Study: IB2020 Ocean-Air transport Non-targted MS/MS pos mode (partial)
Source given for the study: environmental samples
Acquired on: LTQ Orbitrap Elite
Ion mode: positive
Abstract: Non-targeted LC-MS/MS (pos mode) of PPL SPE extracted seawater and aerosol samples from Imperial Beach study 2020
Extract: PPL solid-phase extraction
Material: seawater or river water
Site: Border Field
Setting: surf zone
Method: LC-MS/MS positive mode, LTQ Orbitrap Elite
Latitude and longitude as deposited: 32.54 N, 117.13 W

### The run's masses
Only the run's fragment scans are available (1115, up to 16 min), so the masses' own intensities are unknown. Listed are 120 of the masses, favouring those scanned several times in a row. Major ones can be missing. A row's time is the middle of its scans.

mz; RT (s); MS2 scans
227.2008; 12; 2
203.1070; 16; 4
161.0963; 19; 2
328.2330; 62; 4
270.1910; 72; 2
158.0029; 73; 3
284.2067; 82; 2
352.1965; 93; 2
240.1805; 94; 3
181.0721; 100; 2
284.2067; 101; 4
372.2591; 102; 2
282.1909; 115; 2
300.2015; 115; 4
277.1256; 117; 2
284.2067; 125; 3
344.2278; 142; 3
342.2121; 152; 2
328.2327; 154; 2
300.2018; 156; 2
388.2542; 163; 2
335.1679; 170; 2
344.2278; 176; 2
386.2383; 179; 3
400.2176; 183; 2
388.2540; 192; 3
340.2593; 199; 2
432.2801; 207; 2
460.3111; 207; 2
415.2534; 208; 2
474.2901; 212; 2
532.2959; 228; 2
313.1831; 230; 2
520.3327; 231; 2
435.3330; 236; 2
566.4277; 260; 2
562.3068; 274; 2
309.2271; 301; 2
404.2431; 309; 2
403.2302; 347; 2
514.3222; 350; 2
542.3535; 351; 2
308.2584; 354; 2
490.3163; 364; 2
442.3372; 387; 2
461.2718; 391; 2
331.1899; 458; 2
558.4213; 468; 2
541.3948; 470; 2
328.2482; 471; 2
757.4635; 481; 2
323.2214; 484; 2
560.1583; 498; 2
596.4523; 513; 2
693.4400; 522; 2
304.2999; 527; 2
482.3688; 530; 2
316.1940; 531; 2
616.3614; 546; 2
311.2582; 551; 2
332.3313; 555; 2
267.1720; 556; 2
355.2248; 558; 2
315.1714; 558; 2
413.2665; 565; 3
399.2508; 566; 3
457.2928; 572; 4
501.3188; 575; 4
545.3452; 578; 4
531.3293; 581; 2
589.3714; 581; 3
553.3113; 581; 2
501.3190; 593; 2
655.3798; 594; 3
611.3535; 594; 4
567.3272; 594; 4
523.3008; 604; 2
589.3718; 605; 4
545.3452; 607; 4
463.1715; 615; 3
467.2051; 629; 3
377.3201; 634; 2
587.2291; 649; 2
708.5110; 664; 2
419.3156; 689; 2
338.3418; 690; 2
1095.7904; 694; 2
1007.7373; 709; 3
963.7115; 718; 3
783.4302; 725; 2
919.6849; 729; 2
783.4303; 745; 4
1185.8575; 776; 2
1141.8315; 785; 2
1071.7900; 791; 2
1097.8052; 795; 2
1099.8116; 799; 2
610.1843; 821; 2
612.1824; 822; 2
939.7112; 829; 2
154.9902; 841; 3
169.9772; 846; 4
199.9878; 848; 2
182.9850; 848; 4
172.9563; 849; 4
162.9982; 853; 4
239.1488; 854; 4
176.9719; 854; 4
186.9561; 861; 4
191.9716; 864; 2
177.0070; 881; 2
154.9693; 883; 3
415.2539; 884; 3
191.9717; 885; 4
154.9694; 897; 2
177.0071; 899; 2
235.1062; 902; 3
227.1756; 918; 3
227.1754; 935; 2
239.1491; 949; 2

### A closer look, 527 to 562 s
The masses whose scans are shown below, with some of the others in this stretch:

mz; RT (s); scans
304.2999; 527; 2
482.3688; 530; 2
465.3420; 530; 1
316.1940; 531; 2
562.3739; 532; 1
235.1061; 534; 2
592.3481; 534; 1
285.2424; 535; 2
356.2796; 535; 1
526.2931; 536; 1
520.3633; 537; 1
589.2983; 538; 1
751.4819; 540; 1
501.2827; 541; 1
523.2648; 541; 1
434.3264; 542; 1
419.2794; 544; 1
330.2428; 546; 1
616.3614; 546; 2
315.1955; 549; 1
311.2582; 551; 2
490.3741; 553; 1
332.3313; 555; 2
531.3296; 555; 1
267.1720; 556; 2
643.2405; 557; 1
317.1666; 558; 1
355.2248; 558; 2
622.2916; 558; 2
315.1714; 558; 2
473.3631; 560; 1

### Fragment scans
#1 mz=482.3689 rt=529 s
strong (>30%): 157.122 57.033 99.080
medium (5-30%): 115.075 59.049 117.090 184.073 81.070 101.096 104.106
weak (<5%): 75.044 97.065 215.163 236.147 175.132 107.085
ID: Ion C24H52NO8+, likely [M+NH4]+ of C24H48O8; structure open. Class: Organooxygen compounds.
Structure candidates for C24H48O8 [M+NH4]+, most likely first:
  C=CCOCC(C)OCC(C)OCC(C)OCC(C)OCC(C)OCC(C)OCC(C)O (in silico): 0.22
  none of these: 0.78
Peak assignments:
  57.033 = C3H5O+
  59.049 = C3H7O+
  75.044 = C3H7O2+
  81.070 = C6H9+
  97.065 = C6H9O+
  99.080 = C6H11O+
  101.096 = C6H13O+
  115.075 = C6H11O2+
  117.090 = C6H13O2+
  157.122 = C9H17O2+
  215.163 = C12H23O3+
  236.147 = C10H22NO5+

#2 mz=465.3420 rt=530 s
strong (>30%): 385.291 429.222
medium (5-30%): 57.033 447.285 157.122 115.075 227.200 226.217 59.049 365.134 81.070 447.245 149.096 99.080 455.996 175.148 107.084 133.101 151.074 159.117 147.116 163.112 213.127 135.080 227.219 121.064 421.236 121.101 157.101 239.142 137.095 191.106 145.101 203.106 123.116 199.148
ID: Ion C24H49O8+, likely [M+H]+ of C24H48O8; structure open. A better scan would help confirm this.
Peak assignments:
  57.033 = C3H5O+
  59.049 = C3H7O+
  81.070 = C6H9+
  99.080 = C6H11O+
  107.084 = C8H11+
  115.075 = C6H11O2+
  121.064 = C8H9O+
  121.101 = C9H13+
  123.116 = C9H15+
  133.101 = C10H13+
  135.080 = C9H11O+
  137.095 = C9H13O+
  145.101 = C11H13+
  147.116 = C11H15+
  149.096 = C10H13O+
  151.074 = C9H11O2+
  157.101 = C12H13+
  157.122 = C9H17O2+
  159.117 = C12H15+
  163.112 = C11H15O+
  175.148 = C13H19+
  191.106 = C12H15O2+
  199.148 = C15H19+
  203.106 = C13H15O2+
  213.127 = C15H17O+
  227.200 = C14H27O2+
  239.142 = C17H19O+

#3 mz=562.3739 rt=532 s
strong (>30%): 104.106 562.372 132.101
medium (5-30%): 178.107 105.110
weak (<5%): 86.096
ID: [M+H]+ of C32H51NO7; a weak lead is LDGCC 22:6, CCC=CCC=CCC=CCC=CCC=CCC=CCCC(=O)OCC(O)COC(OCC[N+](C)(C)C)C(=O)[O-] or something close to it.
Peak assignments:
  104.106 = C5H14NO+
  132.101 = C6H14NO2+
  178.107 = C7H16NO4+
  562.372 = precursor

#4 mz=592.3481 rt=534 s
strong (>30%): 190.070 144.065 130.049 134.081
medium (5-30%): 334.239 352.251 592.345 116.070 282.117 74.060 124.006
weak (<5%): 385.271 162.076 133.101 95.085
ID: Fragments with one fitting formula: 144.065 C6H10NO3+, 134.081 C5H12NO3+, 130.049 C5H8NO3+, 116.070 C5H10NO2+, 74.060 C3H8NO+. Formula: undetermined. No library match.

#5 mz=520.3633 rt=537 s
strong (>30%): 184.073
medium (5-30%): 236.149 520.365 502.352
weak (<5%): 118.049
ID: Lipid: LDGTS 20:5 (C30H49NO6, [M+H]+).
Peak assignments:
  118.049 = C4H8NO3+
  236.149 = C10H22NO5+
  520.365 = precursor

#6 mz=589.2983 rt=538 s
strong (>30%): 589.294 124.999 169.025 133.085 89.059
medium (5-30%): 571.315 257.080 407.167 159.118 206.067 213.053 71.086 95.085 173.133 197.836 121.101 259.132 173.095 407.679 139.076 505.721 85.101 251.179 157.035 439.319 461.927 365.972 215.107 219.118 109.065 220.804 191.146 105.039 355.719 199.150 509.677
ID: Best ion formula, uncertain: C30H46NaO10+. A better scan would help confirm this.
Peak assignments:
  71.086 = C5H11+
  85.101 = C6H13+
  89.059 = C4H9O2+
  95.085 = C7H11+
  109.065 = C7H9O+
  121.101 = C9H13+
  133.085 = C6H13O3+
  169.025 = C9H6NaO2+
  173.095 = C12H13O+
  213.053 = C13H9O3+
  251.179 = C19H23+
  257.080 = C15H13O4+
  259.132 = C16H19O3+
  407.167 = C19H28NaO8+
  589.294 = precursor

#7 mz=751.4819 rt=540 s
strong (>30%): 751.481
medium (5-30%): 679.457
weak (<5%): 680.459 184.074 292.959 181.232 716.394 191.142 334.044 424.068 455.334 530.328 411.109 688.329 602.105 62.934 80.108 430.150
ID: Ion C36H72NaO14+, likely [M+Na]+ of C36H72O14; structure open. This ion alone may not settle the call.
Peak assignments:
  191.142 = C13H19O+
  411.109 = C13H24NaO13+
  679.457 = C33H68NaO12+ loss of C3H4O2
  751.481 = precursor

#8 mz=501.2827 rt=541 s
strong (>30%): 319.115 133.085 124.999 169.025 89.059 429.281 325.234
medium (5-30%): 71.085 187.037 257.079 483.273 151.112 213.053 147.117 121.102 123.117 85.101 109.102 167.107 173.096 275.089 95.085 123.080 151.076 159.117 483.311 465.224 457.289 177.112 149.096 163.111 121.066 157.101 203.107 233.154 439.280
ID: Best ion formula, uncertain: C27H42NaO7+. A better scan would help confirm this.
Peak assignments:
  71.085 = C5H11+
  85.101 = C6H13+
  95.085 = C7H11+
  109.102 = C8H13+
  121.102 = C9H13+
  123.080 = C8H11O+
  123.117 = C9H15+
  149.096 = C10H13O+
  151.112 = C10H15O+
  157.101 = C12H13+
  159.117 = C12H15+
  163.111 = C11H15O+
  169.025 = C9H6NaO2+
  173.096 = C12H13O+
  187.037 = C9H8NaO3+
  213.053 = C13H9O3+
  257.079 = C15H13O4+
  275.089 = C13H16NaO5+
  319.115 = C15H20NaO6+
  325.234 = C17H34NaO4+
  439.280 = C26H40NaO4+ loss of CH2O3

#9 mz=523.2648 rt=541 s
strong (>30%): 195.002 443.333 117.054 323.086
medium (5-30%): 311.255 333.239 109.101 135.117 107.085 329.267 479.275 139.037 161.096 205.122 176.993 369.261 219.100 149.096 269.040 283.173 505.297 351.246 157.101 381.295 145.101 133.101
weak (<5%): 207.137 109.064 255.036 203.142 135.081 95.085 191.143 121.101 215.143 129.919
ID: A weak lead: LPG 16:0;O, C22H45O10P, [M+Na]+. A better scan would help confirm this.
Peak assignments:
  107.085 = C8H11+
  109.064 = C7H9O+
  109.101 = C8H13+
  117.054 = C5H9O3+
  133.101 = C10H13+
  135.117 = C10H15+
  139.037 = C5H8NaO3+
  145.101 = C11H13+
  149.096 = C10H13O+
  157.101 = C12H13+
  161.096 = C11H13O+
  195.002 = C3H9NaO6P+
  203.142 = C14H19O+
  205.122 = C13H17O2+
  207.137 = C13H19O2+
  219.100 = C13H15O3+
  283.173 = C12H27O7+
  311.255 = C17H36NaO3+
  323.086 = C10H21NaO8P+
  329.267 = C19H37O4+
  369.261 = C21H37O5+

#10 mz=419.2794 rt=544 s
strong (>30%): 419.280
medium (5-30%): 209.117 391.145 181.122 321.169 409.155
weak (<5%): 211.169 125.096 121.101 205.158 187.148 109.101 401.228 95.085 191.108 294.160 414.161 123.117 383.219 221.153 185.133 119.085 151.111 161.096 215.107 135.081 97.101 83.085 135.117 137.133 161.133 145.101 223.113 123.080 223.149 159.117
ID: Likely smenopyrone, CCc1oc(C(C)C(O)C(C)C2=C(C)C(=O)C(C)C(C(C)CC)O2)c(C)c(=O)c1C (C25H38O5, [M+H]+).
Structure candidates for C25H38O5 [M+H]+, most likely first:
  smenopyrone, CCc1oc(C(C)C(O)C(C)C2=C(C)C(=O)C(C)C(C(C)CC)O2)c(C)c(=O)c1C: 0.84
  none of these: 0.16
Peak assignments:
  83.085 = C6H11+
  95.085 = C7H11+
  97.101 = C7H13+
  109.101 = C8H13+
  119.085 = C9H11+
  121.101 = C9H13+
  123.080 = C8H11O+
  123.117 = C9H15+
  125.096 = C8H13O+
  135.081 = C9H11O+
  135.117 = C10H15+
  137.133 = C10H17+
  145.101 = C11H13+
  151.111 = C10H15O+
  159.117 = C12H15+
  161.096 = C11H13O+
  181.122 = C11H17O2+
  187.148 = C14H19+
  205.158 = C14H21O+
  209.117 = C12H17O3+
  211.169 = C13H23O2+
  221.153 = C14H21O2+
  321.169 = C18H25O5+ loss of C7H14
  419.280 = precursor

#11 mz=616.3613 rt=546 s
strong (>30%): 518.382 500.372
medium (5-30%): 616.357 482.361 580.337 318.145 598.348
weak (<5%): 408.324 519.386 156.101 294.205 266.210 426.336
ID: Precursor loses H3PO4 to 518.382. Ranked ion formulas (unconfirmed): C33H55KNO7+ 0.35. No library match.

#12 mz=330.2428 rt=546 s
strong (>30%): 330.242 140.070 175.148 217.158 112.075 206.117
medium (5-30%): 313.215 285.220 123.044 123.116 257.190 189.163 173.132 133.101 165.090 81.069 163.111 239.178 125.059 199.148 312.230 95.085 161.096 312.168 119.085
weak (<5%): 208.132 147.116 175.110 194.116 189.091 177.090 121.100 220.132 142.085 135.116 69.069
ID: Ion formula C21H32NO2+; adduct and structure open.
Peak assignments:
  69.069 = C5H9+
  81.069 = C6H9+
  95.085 = C7H11+
  112.075 = C6H10NO+
  119.085 = C9H11+
  121.100 = C9H13+
  123.044 = C7H7O2+
  123.116 = C9H15+
  125.059 = C7H9O2+
  133.101 = C10H13+
  135.116 = C10H15+
  140.070 = C7H10NO2+
  142.085 = C7H12NO2+
  147.116 = C11H15+
  161.096 = C11H13O+
  163.111 = C11H15O+
  165.090 = C10H13O2+
  173.132 = C13H17+
  175.110 = C12H15O+
  175.148 = C13H19+
  177.090 = C11H13O2+
  189.091 = C12H13O2+
  189.163 = C14H21+
  194.116 = C11H16NO2+
  199.148 = C15H19+
  206.117 = C12H16NO2+
  208.132 = C12H18NO2+
  217.158 = C15H21O+
  220.132 = C13H18NO2+
  239.178 = C18H23+ loss of C3H9NO2
  257.190 = C18H25O+ loss of C3H7NO
  285.220 = C20H29O+ loss of CH3NO
  312.230 = C21H30NO+ loss of H2O
  313.215 = C21H29O2+ loss of NH3
  330.242 = precursor

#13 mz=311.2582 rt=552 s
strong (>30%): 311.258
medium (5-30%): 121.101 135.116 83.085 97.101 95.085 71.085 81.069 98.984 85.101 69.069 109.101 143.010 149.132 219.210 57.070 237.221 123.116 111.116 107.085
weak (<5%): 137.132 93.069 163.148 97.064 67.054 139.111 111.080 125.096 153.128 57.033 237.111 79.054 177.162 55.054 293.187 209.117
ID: Ion C19H35O3+, likely [M+H-H2O]+ of C19H36O4; structure open.
Peak assignments:
  55.054 = C4H7+
  57.033 = C3H5O+
  57.070 = C4H9+
  67.054 = C5H7+
  69.069 = C5H9+
  71.085 = C5H11+
  79.054 = C6H7+
  81.069 = C6H9+
  83.085 = C6H11+
  85.101 = C6H13+
  93.069 = C7H9+
  95.085 = C7H11+
  97.064 = C6H9O+
  97.101 = C7H13+
  107.085 = C8H11+
  109.101 = C8H13+
  111.080 = C7H11O+
  111.116 = C8H15+
  121.101 = C9H13+
  123.116 = C9H15+
  125.096 = C8H13O+
  135.116 = C10H15+
  137.132 = C10H17+
  139.111 = C9H15O+
  149.132 = C11H17+
  153.128 = C10H17O+
  163.148 = C12H19+
  177.162 = C13H21+
  219.210 = C16H27+ loss of C3H8O3
  237.221 = C16H29O+ loss of C3H6O2
  311.258 = precursor

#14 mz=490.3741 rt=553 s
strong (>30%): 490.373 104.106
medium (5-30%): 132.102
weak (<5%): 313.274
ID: Likely LDGCC 16:0, CCCCCCCCCCCCCCCC(=O)OCC(O)COC(OCC[N+](C)(C)C)C(=O)[O-] or a close isomer (C26H51NO7, [M+H]+).
Peak assignments:
  104.106 = C5H14NO+
  132.102 = C6H14NO2+
  490.373 = precursor

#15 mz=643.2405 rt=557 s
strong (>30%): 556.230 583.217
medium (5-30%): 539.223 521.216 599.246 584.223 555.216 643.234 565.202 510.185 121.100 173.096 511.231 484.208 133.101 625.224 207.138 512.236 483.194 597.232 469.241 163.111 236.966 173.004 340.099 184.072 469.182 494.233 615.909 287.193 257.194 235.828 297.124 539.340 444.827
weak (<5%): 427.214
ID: Best ion formula, uncertain: C34H35N4O9+.
Peak assignments:
  121.100 = C9H13+
  133.101 = C10H13+
  163.111 = C11H15O+
  173.096 = C12H13O+
  510.185 = C26H28N3O8+
  556.230 = C33H34NO7+ loss of CHN3O2
  565.202 = C29H31N3O9+•
  583.217 = C32H31N4O7+ loss of C2H4O2
  597.232 = C33H33N4O7+ loss of CH2O2
  643.234 = precursor

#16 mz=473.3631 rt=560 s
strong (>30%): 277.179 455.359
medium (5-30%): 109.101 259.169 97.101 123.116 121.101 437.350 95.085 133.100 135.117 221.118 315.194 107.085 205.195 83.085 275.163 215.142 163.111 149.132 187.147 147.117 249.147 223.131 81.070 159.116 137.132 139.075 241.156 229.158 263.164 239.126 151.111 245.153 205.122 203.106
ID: Ion formula C30H49O4+; adduct and structure open.
Peak assignments:
  81.070 = C6H9+
  83.085 = C6H11+
  95.085 = C7H11+
  97.101 = C7H13+
  107.085 = C8H11+
  109.101 = C8H13+
  121.101 = C9H13+
  123.116 = C9H15+
  133.100 = C10H13+
  135.117 = C10H15+
  137.132 = C10H17+
  139.075 = C8H11O2+
  147.117 = C11H15+
  149.132 = C11H17+
  151.111 = C10H15O+
  159.116 = C12H15+
  163.111 = C11H15O+
  187.147 = C14H19+
  203.106 = C13H15O2+
  205.122 = C13H17O2+
  205.195 = C15H25+
  215.142 = C15H19O+
  223.131 = C13H19O3+
  229.158 = C16H21O+
  239.126 = C13H19O4+
  245.153 = C16H21O2+
  249.147 = C15H21O3+
  259.169 = C17H23O2+
  263.164 = C16H23O3+
  275.163 = C17H23O3+
  277.179 = C17H25O3+
  315.194 = C20H27O3+

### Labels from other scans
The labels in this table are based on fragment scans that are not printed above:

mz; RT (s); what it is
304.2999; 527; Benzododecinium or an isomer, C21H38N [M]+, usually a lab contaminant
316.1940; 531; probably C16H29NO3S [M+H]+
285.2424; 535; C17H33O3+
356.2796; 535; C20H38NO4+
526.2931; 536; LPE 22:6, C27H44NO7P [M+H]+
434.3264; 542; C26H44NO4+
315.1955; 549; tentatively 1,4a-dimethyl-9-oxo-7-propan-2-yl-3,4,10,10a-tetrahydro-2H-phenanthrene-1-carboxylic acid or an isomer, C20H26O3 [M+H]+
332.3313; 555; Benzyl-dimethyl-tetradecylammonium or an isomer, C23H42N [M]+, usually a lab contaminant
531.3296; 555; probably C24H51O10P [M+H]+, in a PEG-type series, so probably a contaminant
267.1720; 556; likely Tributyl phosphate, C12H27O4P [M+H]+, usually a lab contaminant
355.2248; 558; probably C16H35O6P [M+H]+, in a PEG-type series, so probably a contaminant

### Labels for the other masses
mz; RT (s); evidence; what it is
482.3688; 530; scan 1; probably C24H48O8 [M+NH4]+
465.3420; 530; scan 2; probably C24H48O8 [M+H]+
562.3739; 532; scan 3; tentatively LDGCC 22:6 or an isomer, C32H51NO7 [M+H]+
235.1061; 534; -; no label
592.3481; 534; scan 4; no label
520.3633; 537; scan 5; LDGTS 20:5, C30H49NO6 [M+H]+
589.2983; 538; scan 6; tentatively C30H46NaO10+
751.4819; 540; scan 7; probably C36H72O14 [M+Na]+
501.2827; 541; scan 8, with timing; tentatively C27H42NaO7+, though it may just be [M+H]+ of the molecule that gives 523.2648 (tentatively LPG 16:0;O)
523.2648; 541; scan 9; tentatively LPG 16:0;O, C22H45O10P [M+Na]+
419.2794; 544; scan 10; likely smenopyrone, C25H38O5 [M+H]+
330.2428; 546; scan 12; C21H32NO2+
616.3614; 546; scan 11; no label
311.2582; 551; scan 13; probably C19H36O4 [M+H-H2O]+
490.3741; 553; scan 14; likely LDGCC 16:0 or an isomer, C26H51NO7 [M+H]+
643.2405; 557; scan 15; tentatively C34H35N4O9+
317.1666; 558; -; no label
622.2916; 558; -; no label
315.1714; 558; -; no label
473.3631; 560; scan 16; C30H49O4+